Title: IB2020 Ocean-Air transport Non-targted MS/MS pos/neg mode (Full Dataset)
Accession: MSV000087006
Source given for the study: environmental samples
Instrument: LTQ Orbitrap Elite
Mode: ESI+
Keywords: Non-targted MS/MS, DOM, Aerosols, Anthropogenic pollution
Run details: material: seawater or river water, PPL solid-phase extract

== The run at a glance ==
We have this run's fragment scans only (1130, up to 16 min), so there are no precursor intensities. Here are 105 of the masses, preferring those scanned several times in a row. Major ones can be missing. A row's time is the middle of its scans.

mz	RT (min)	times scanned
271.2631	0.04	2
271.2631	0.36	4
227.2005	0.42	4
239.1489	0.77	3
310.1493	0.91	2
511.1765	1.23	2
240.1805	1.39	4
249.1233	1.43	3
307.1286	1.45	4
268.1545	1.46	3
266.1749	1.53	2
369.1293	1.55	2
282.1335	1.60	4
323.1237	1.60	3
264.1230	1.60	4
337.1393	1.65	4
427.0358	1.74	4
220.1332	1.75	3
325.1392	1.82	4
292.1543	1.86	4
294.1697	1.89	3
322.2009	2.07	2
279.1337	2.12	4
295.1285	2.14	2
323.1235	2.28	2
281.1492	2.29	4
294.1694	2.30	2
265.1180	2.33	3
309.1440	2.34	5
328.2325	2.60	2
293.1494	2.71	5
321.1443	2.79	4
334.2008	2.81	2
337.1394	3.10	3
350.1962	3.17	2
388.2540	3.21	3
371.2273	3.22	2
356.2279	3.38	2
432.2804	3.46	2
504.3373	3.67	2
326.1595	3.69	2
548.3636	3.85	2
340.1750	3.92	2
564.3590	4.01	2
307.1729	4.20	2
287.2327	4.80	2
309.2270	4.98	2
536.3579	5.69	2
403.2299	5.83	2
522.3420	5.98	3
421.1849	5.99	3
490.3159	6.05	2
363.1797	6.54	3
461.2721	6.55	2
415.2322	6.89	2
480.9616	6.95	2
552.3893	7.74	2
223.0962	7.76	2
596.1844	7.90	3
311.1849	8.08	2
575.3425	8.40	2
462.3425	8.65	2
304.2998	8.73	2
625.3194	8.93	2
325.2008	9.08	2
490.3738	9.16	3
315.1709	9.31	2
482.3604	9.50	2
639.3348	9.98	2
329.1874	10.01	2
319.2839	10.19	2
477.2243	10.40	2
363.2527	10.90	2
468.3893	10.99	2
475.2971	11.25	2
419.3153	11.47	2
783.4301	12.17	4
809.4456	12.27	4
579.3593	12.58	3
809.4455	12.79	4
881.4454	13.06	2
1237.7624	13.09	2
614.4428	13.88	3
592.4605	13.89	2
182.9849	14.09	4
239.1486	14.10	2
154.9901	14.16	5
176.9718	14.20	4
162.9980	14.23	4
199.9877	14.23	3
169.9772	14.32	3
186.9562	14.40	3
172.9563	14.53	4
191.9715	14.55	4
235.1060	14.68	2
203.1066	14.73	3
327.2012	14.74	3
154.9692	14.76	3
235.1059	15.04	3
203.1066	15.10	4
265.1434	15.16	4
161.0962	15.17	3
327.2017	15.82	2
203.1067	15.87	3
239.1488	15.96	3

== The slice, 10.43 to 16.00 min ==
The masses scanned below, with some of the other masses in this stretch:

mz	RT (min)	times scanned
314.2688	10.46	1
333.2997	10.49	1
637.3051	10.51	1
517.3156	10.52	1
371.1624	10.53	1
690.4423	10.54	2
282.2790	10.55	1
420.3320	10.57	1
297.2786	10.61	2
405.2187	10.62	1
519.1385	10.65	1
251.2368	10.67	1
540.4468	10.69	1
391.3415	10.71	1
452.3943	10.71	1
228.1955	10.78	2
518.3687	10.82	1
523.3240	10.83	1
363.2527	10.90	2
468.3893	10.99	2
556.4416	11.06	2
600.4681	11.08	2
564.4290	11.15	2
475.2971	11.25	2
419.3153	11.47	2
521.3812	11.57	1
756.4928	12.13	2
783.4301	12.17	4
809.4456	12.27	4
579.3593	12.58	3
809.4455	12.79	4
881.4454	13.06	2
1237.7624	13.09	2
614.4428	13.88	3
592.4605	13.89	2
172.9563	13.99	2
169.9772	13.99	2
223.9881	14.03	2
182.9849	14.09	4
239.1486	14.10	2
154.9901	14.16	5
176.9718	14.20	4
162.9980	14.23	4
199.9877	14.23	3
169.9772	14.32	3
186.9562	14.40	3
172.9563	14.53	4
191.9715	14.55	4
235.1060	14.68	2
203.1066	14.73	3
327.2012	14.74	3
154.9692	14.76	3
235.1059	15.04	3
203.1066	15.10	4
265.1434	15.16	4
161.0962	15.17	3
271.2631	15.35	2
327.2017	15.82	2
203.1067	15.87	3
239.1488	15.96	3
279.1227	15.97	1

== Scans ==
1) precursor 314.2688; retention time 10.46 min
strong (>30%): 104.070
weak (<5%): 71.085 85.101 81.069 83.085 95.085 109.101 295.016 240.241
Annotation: The ion is C18H36NO3+.
Assigned peaks: 104.070: C4H10NO2+

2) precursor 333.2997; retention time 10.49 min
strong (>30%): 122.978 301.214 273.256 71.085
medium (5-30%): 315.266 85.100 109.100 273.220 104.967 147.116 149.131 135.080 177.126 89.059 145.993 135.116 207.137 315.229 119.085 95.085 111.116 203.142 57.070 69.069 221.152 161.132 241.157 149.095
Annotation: Tentative composition C19H41O4+. A better scan would help confirm this.

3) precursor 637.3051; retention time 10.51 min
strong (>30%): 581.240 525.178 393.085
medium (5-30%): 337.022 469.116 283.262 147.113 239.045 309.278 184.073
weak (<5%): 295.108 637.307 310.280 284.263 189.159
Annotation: [M+H]+ of C33H50O8P2; best candidate, uncertain: CC(C)(C)c1ccc(OP2(=O)OCC3(CO2)COP(=O)(Oc2ccc(C(C)(C)C)cc2C(C)(C)C)OC3)c(C(C)(C)C)c1. A better scan would help confirm this.
Structure candidates for C33H50O8P2 [M+H]+, most likely first: CC(C)(C)c1ccc(OP2(=O)OCC3(CO2)COP(=O)(Oc2ccc(C(C)(C)C)cc2C(C)(C)C)OC3)c(C(C)(C)C)c1 (0.60); other (0.40)
Assigned peaks: 239.045: C11H12O4P+; 283.262: C18H35O2+; 295.108: C15H20O4P+; 309.278: C20H37O2+; 337.022: C11H15O8P2+; 393.085: C15H23O8P2+; 469.116: C21H27O8P2+; 525.178: C25H35O8P2+; 581.240: C29H43O8P2+; 637.307: C33H51O8P2+ (precursor)

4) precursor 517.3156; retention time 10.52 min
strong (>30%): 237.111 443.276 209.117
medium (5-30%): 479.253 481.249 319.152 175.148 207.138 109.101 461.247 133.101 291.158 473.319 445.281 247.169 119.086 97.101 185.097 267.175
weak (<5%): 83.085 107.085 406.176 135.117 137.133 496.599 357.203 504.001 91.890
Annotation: Tentative composition C30H45O7+.
Assigned peaks: 83.085: C6H11+; 97.101: C7H13+; 107.085: C8H11+; 109.101: C8H13+; 119.086: C9H11+; 133.101: C10H13+; 135.117: C10H15+; 175.148: C13H19+; 207.138: C13H19O2+; 209.117: C12H17O3+; 237.111: C13H17O4+; 291.158: C17H23O4+; 319.152: C18H23O5+; 357.203: C22H29O4+; 443.276: C27H39O5+

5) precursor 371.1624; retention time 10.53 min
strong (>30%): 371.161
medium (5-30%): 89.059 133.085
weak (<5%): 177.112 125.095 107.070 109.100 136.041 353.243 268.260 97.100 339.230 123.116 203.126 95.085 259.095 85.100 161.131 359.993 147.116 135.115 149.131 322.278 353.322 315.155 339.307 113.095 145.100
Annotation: Reads as siloxane background ion. A better scan would help confirm this.

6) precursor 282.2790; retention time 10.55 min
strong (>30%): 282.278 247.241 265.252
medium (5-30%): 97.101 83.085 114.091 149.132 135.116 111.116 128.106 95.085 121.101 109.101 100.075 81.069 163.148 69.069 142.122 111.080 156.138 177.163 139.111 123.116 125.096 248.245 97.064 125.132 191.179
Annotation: Tentatively the lipid FA 18:1 amide (C18H35NO, [M+H]+).
Assigned peaks: 69.069: C5H9+; 81.069: C6H9+; 83.085: C6H11+; 95.085: C7H11+; 97.064: C6H9O+; 97.101: C7H13+; 100.075: C5H10NO+; 109.101: C8H13+; 111.080: C7H11O+; 111.116: C8H15+; 114.091: C6H12NO+; 121.101: C9H13+; 123.116: C9H15+; 125.096: C8H13O+; 125.132: C9H17+; 128.106: C7H14NO+; 135.116: C10H15+; 139.111: C9H15O+; 142.122: C8H16NO+; 149.132: C11H17+; 156.138: C9H18NO+; 247.241: C18H31+; 265.252: C18H33O+; 282.278: C18H36NO+ (precursor)

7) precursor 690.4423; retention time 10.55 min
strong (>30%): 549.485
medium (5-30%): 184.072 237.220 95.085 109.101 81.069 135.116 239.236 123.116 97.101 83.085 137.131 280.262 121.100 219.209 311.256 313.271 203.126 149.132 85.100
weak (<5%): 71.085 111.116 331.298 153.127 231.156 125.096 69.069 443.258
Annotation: The ion is C35H64NO12+. A better scan would help confirm this. Some main peaks are unassigned, so the spectrum may be mixed.

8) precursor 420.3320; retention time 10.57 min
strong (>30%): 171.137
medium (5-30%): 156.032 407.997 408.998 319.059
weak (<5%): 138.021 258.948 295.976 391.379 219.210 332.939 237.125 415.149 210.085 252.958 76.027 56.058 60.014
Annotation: The ion is C22H46NO6+. A better scan would help confirm this.
Assigned peaks: 171.137: C10H19O2+; 219.210: C16H27+

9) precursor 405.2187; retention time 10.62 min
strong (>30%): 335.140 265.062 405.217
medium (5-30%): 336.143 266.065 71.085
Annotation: Ion C23H34O4P+, likely [M+H]+ of C23H33O4P; structure open.
Structure candidates for C23H33O4P [M+H]+, most likely first: CCC(C)(C)c1ccc(OP(=O)(OC)Oc2ccc(C(C)(C)CC)cc2)cc1 (in silico) (0.17); other (0.83)
Assigned peaks: 71.085: C5H11+; 265.062: C13H14O4P+; 335.140: C18H24O4P+; 405.217: C23H34O4P+ (precursor)

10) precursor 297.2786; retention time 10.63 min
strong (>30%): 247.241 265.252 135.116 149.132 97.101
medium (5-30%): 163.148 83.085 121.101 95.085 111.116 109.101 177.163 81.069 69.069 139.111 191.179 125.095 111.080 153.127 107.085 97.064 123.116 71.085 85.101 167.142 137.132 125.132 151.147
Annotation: Ion C19H37O2+, likely [M+H]+ of C19H36O2; structure open.
Assigned peaks: 69.069: C5H9+; 71.085: C5H11+; 81.069: C6H9+; 83.085: C6H11+; 85.101: C6H13+; 95.085: C7H11+; 97.064: C6H9O+; 97.101: C7H13+; 107.085: C8H11+; 109.101: C8H13+; 111.080: C7H11O+; 111.116: C8H15+; 121.101: C9H13+; 123.116: C9H15+; 125.095: C8H13O+; 125.132: C9H17+; 135.116: C10H15+; 137.132: C10H17+; 139.111: C9H15O+; 149.132: C11H17+; 151.147: C11H19+; 153.127: C10H17O+; 163.148: C12H19+; 167.142: C11H19O+; 247.241: C18H31+; 265.252: C18H33O+

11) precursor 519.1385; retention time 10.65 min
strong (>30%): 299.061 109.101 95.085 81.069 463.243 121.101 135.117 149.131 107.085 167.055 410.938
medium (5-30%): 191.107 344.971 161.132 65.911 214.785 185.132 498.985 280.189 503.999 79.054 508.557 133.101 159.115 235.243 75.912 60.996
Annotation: Reads as siloxane background ion. A better scan would help confirm this.

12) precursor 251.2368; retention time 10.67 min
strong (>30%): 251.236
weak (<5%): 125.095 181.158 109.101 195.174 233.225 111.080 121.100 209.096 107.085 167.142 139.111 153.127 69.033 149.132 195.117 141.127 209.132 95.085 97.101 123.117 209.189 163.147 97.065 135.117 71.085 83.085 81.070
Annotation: The ion is C17H31O+.
Assigned peaks: 69.033: C4H5O+; 71.085: C5H11+; 81.070: C6H9+; 83.085: C6H11+; 95.085: C7H11+; 97.065: C6H9O+; 97.101: C7H13+; 107.085: C8H11+; 109.101: C8H13+; 111.080: C7H11O+; 121.100: C9H13+; 123.117: C9H15+; 125.095: C8H13O+; 135.117: C10H15+; 139.111: C9H15O+; 141.127: C9H17O+; 149.132: C11H17+; 153.127: C10H17O+; 163.147: C12H19+; 167.142: C11H19O+; 181.158: C12H21O+; 195.174: C13H23O+; 209.189: C14H25O+; 233.225: C17H29+; 251.236: C17H31O+ (precursor)

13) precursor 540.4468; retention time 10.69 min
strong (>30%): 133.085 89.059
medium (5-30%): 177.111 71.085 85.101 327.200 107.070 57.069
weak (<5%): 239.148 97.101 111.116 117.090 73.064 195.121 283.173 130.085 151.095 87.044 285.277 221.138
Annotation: Ion C28H62NO8+, likely [M+NH4]+ of C28H58O8; structure open. Likely class: Organooxygen compounds.
Structure candidates for C28H58O8 [M+NH4]+, most likely first: CCCCCCCCCCCCCCOCCOCCOCCOCCOCCOCCOCCO (0.53); other (0.47)
Assigned peaks: 57.069: C4H9+; 71.085: C5H11+; 85.101: C6H13+; 107.070: C4H11O3+; 239.148: C10H23O6+; 327.200: C14H31O8+

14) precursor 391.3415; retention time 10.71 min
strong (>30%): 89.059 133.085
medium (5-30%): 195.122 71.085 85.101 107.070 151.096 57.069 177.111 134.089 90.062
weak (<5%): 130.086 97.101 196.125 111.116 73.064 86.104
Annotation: [M+H]+ of C22H46O5; a weak lead is 2-[2-[2-(2-tetradecoxyethoxy)ethoxy]ethoxy]ethanol, CCCCCCCCCCCCCCOCCOCCOCCOCCO or something close to it. Likely class: Organooxygen compounds.
Assigned peaks: 57.069: C4H9+; 71.085: C5H11+; 85.101: C6H13+; 107.070: C4H11O3+; 151.096: C6H15O4+; 195.122: C8H19O5+

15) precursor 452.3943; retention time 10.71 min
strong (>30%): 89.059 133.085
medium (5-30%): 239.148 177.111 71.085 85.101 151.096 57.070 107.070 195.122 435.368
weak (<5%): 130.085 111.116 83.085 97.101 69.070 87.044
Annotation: Likely CCCCCCCCCCCCCCOCCOCCOCCOCCOCCO or a close isomer (C24H50O6, [M+NH4]+).
Assigned peaks: 57.070: C4H9+; 71.085: C5H11+; 85.101: C6H13+; 107.070: C4H11O3+; 151.096: C6H15O4+; 195.122: C8H19O5+; 239.148: C10H23O6+

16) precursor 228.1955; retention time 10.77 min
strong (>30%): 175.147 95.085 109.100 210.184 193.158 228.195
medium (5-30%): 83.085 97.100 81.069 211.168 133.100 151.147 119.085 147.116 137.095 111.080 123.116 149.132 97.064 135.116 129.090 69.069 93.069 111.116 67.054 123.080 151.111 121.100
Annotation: The ion is C13H26NO2+. Likely class: Fatty Acyls.
Assigned peaks: 67.054: C5H7+; 69.069: C5H9+; 81.069: C6H9+; 83.085: C6H11+; 93.069: C7H9+; 95.085: C7H11+; 97.064: C6H9O+; 97.100: C7H13+; 109.100: C8H13+; 111.080: C7H11O+; 111.116: C8H15+; 119.085: C9H11+; 121.100: C9H13+; 123.080: C8H11O+; 123.116: C9H15+; 129.090: C7H13O2+; 133.100: C10H13+; 135.116: C10H15+; 147.116: C11H15+; 149.132: C11H17+; 151.111: C10H15O+; 151.147: C11H19+; 175.147: C13H19+; 193.158: C13H21O+; 210.184: C13H24NO+; 211.168: C13H23O2+; 228.195: C13H26NO2+ (precursor)

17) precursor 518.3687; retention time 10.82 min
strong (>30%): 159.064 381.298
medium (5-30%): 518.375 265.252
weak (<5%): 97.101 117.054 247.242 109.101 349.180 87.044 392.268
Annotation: Ion C27H52NO8+, likely [M+NH4]+ of C27H48O8; structure open.
Structure candidates for C27H48O8 [M+NH4]+, most likely first: 2,3-diacetyloxypropyl 12-acetyloxyoctadecanoate, CCCCCCC(CCCCCCCCCCC(=O)OCC(COC(C)=O)OC(C)=O)OC(C)=O (0.45); 1,3-diacetyloxypropan-2-yl 12-acetyloxyoctadecanoate, CCCCCCC(CCCCCCCCCCC(=O)OC(COC(C)=O)COC(C)=O)OC(C)=O (0.07); CCCCCCCC(CCCCCCCCCC(=O)OCC(COC(C)=O)OC(C)=O)OC(C)=O (0.06); 2,3-diacetyloxypropyl 9-acetyloxyoctadecanoate, CCCCCCCCCC(CCCCCCCC(=O)OCC(COC(C)=O)OC(C)=O)OC(C)=O (0.04); 1,3-diacetyloxypropan-2-yl 10-acetyloxyoctadecanoate, CCCCCCCCC(CCCCCCCCC(=O)OC(COC(C)=O)COC(C)=O)OC(C)=O (0.03); other (0.35)
Assigned peaks: 159.064: C7H11O4+; 265.252: C18H33O+; 381.298: C23H41O4+

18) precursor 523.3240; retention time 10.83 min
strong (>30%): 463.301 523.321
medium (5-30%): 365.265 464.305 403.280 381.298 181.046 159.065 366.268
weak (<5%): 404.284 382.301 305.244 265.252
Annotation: Elutes with scan 17, and together they fit one molecule, C27H48O8, as [M+NH4]+ there and [M+Na]+ here. [M+Na]+ of C27H48O8; a weak lead is 2,3-diacetyloxypropyl 12-acetyloxyoctadecanoate, CCCCCCC(CCCCCCCCCCC(=O)OCC(COC(C)=O)OC(C)=O)OC(C)=O or something close to it.
Structure candidates for C27H48O8 [M+Na]+, most likely first: 2,3-diacetyloxypropyl 12-acetyloxyoctadecanoate, CCCCCCC(CCCCCCCCCCC(=O)OCC(COC(C)=O)OC(C)=O)OC(C)=O (0.37); 1,3-diacetyloxypropan-2-yl 12-acetyloxyoctadecanoate, CCCCCCC(CCCCCCCCCCC(=O)OC(COC(C)=O)COC(C)=O)OC(C)=O (0.07); CCCCCCCC(CCCCCCCCCC(=O)OCC(COC(C)=O)OC(C)=O)OC(C)=O (0.06); 2,3-diacetyloxypropyl 3-acetyloxyoctadecanoate, CCCCCCCCCCCCCCCC(CC(=O)OCC(COC(C)=O)OC(C)=O)OC(C)=O (0.03); other (0.47)
Assigned peaks: 159.065: C7H11O4+; 181.046: C7H10NaO4+; 365.265: C20H38NaO4+; 381.298: C23H41O4+; 403.280: C23H40NaO4+; 463.301: C25H44NaO6+; 523.321: C27H48NaO8+ (precursor)

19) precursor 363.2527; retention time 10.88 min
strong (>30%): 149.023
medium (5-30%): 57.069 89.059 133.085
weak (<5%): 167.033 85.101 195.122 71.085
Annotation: The ion is C22H35O4+. Likely class: Benzene and substituted derivatives.
Assigned peaks: 57.069: C4H9+; 149.023: C8H5O3+; 167.033: C8H7O4+

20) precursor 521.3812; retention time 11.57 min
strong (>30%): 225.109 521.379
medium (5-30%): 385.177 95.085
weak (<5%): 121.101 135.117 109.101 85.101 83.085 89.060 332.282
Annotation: By mass alone: 95.085 C7H11+. Candidate ion formulas, none certain: C29H54NaO6+, score 0.13. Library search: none.

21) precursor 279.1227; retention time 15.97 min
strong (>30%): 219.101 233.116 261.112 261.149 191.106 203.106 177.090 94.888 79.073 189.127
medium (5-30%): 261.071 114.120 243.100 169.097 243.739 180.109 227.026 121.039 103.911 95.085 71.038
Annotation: The ion is C15H19O5+.

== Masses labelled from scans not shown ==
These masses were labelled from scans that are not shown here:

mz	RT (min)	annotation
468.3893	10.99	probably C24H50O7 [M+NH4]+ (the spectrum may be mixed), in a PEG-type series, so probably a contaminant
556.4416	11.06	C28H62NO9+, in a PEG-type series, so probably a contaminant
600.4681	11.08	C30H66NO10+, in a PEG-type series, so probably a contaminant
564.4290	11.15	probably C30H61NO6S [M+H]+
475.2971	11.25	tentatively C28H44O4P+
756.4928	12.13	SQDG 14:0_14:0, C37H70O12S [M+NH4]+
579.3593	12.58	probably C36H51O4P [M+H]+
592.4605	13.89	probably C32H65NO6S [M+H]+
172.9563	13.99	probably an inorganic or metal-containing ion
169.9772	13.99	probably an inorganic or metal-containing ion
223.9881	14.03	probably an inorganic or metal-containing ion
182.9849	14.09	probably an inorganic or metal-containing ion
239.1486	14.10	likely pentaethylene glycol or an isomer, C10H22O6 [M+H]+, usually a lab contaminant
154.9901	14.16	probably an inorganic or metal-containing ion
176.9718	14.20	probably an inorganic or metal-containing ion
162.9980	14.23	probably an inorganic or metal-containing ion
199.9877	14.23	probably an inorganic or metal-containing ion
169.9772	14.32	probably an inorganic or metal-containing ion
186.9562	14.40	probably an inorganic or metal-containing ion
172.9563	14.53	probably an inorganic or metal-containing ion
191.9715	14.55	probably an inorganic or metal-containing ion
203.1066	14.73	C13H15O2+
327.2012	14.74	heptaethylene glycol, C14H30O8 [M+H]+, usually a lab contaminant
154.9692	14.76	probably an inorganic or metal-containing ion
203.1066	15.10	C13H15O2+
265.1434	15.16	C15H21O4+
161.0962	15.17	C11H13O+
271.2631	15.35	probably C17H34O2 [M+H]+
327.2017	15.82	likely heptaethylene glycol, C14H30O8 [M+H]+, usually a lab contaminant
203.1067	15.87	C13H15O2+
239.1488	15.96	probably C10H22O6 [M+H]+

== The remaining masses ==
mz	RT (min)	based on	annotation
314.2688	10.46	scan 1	C18H36NO3+
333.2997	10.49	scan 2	tentatively C19H41O4+
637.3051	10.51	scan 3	tentatively CC(C)(C)c1ccc(OP2(=O)OCC3(CO2)COP(=O)(Oc2ccc(C(C)(C)C)cc2C(C)(C)C)OC3)c(C(C)(C)C)c1, C33H50O8P2 [M+H]+, usually a lab contaminant
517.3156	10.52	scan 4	tentatively C30H45O7+
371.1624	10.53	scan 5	probably a siloxane background ion
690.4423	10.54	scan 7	probably C35H64NO12+ (the spectrum may be mixed)
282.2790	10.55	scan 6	tentatively FA 18:1 amide, C18H35NO [M+H]+, usually a lab contaminant
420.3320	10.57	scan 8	probably C22H46NO6+
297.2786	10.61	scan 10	probably C19H36O2 [M+H]+
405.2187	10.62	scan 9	probably C23H33O4P [M+H]+
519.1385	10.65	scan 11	probably a siloxane background ion
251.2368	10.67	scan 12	C17H31O+
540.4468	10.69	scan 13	probably C28H58O8 [M+NH4]+
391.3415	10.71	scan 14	tentatively 2-[2-[2-(2-tetradecoxyethoxy)ethoxy]ethoxy]ethanol or an isomer, C22H46O5 [M+H]+, usually a lab contaminant
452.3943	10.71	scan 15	likely CCCCCCCCCCCCCCOCCOCCOCCOCCOCCO or an isomer, C24H50O6 [M+NH4]+, usually a lab contaminant
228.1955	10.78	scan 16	C13H26NO2+
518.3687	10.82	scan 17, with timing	probably [M+NH4]+ of the molecule that gives 523.3240 (C27H48O8)
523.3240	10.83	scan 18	tentatively 2,3-diacetyloxypropyl 12-acetyloxyoctadecanoate or an isomer, C27H48O8 [M+Na]+
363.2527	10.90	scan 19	C22H35O4+
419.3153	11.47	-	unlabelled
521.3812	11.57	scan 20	unlabelled
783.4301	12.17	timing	probably [M+2Na-H]+ of the molecule that gives 756.4928 (SQDG 14:0_14:0)
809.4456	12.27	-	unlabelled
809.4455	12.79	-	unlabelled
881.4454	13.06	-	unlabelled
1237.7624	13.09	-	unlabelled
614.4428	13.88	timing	probably [M+Na]+ of the molecule that gives 592.4605 (C32H65NO6S)
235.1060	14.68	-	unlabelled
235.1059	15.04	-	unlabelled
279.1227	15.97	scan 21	probably C15H19O5+

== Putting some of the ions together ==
- At 10.83 min, 2 masses probably come from one molecule, tentatively 2,3-diacetyloxypropyl 12-acetyloxyoctadecanoate or an isomer (C27H48O8): 523.3240 [M+Na]+ and 518.3687 [M+NH4]+.
- At 12.13 min, 2 masses probably come from one molecule, SQDG 14:0_14:0 (C37H70O12S): 756.4928 [M+NH4]+ and 783.4301 [M+2Na-H]+.
- At 13.89 min, 2 masses probably come from one molecule, C32H65NO6S: 592.4605 [M+H]+ and 614.4428 [M+Na]+.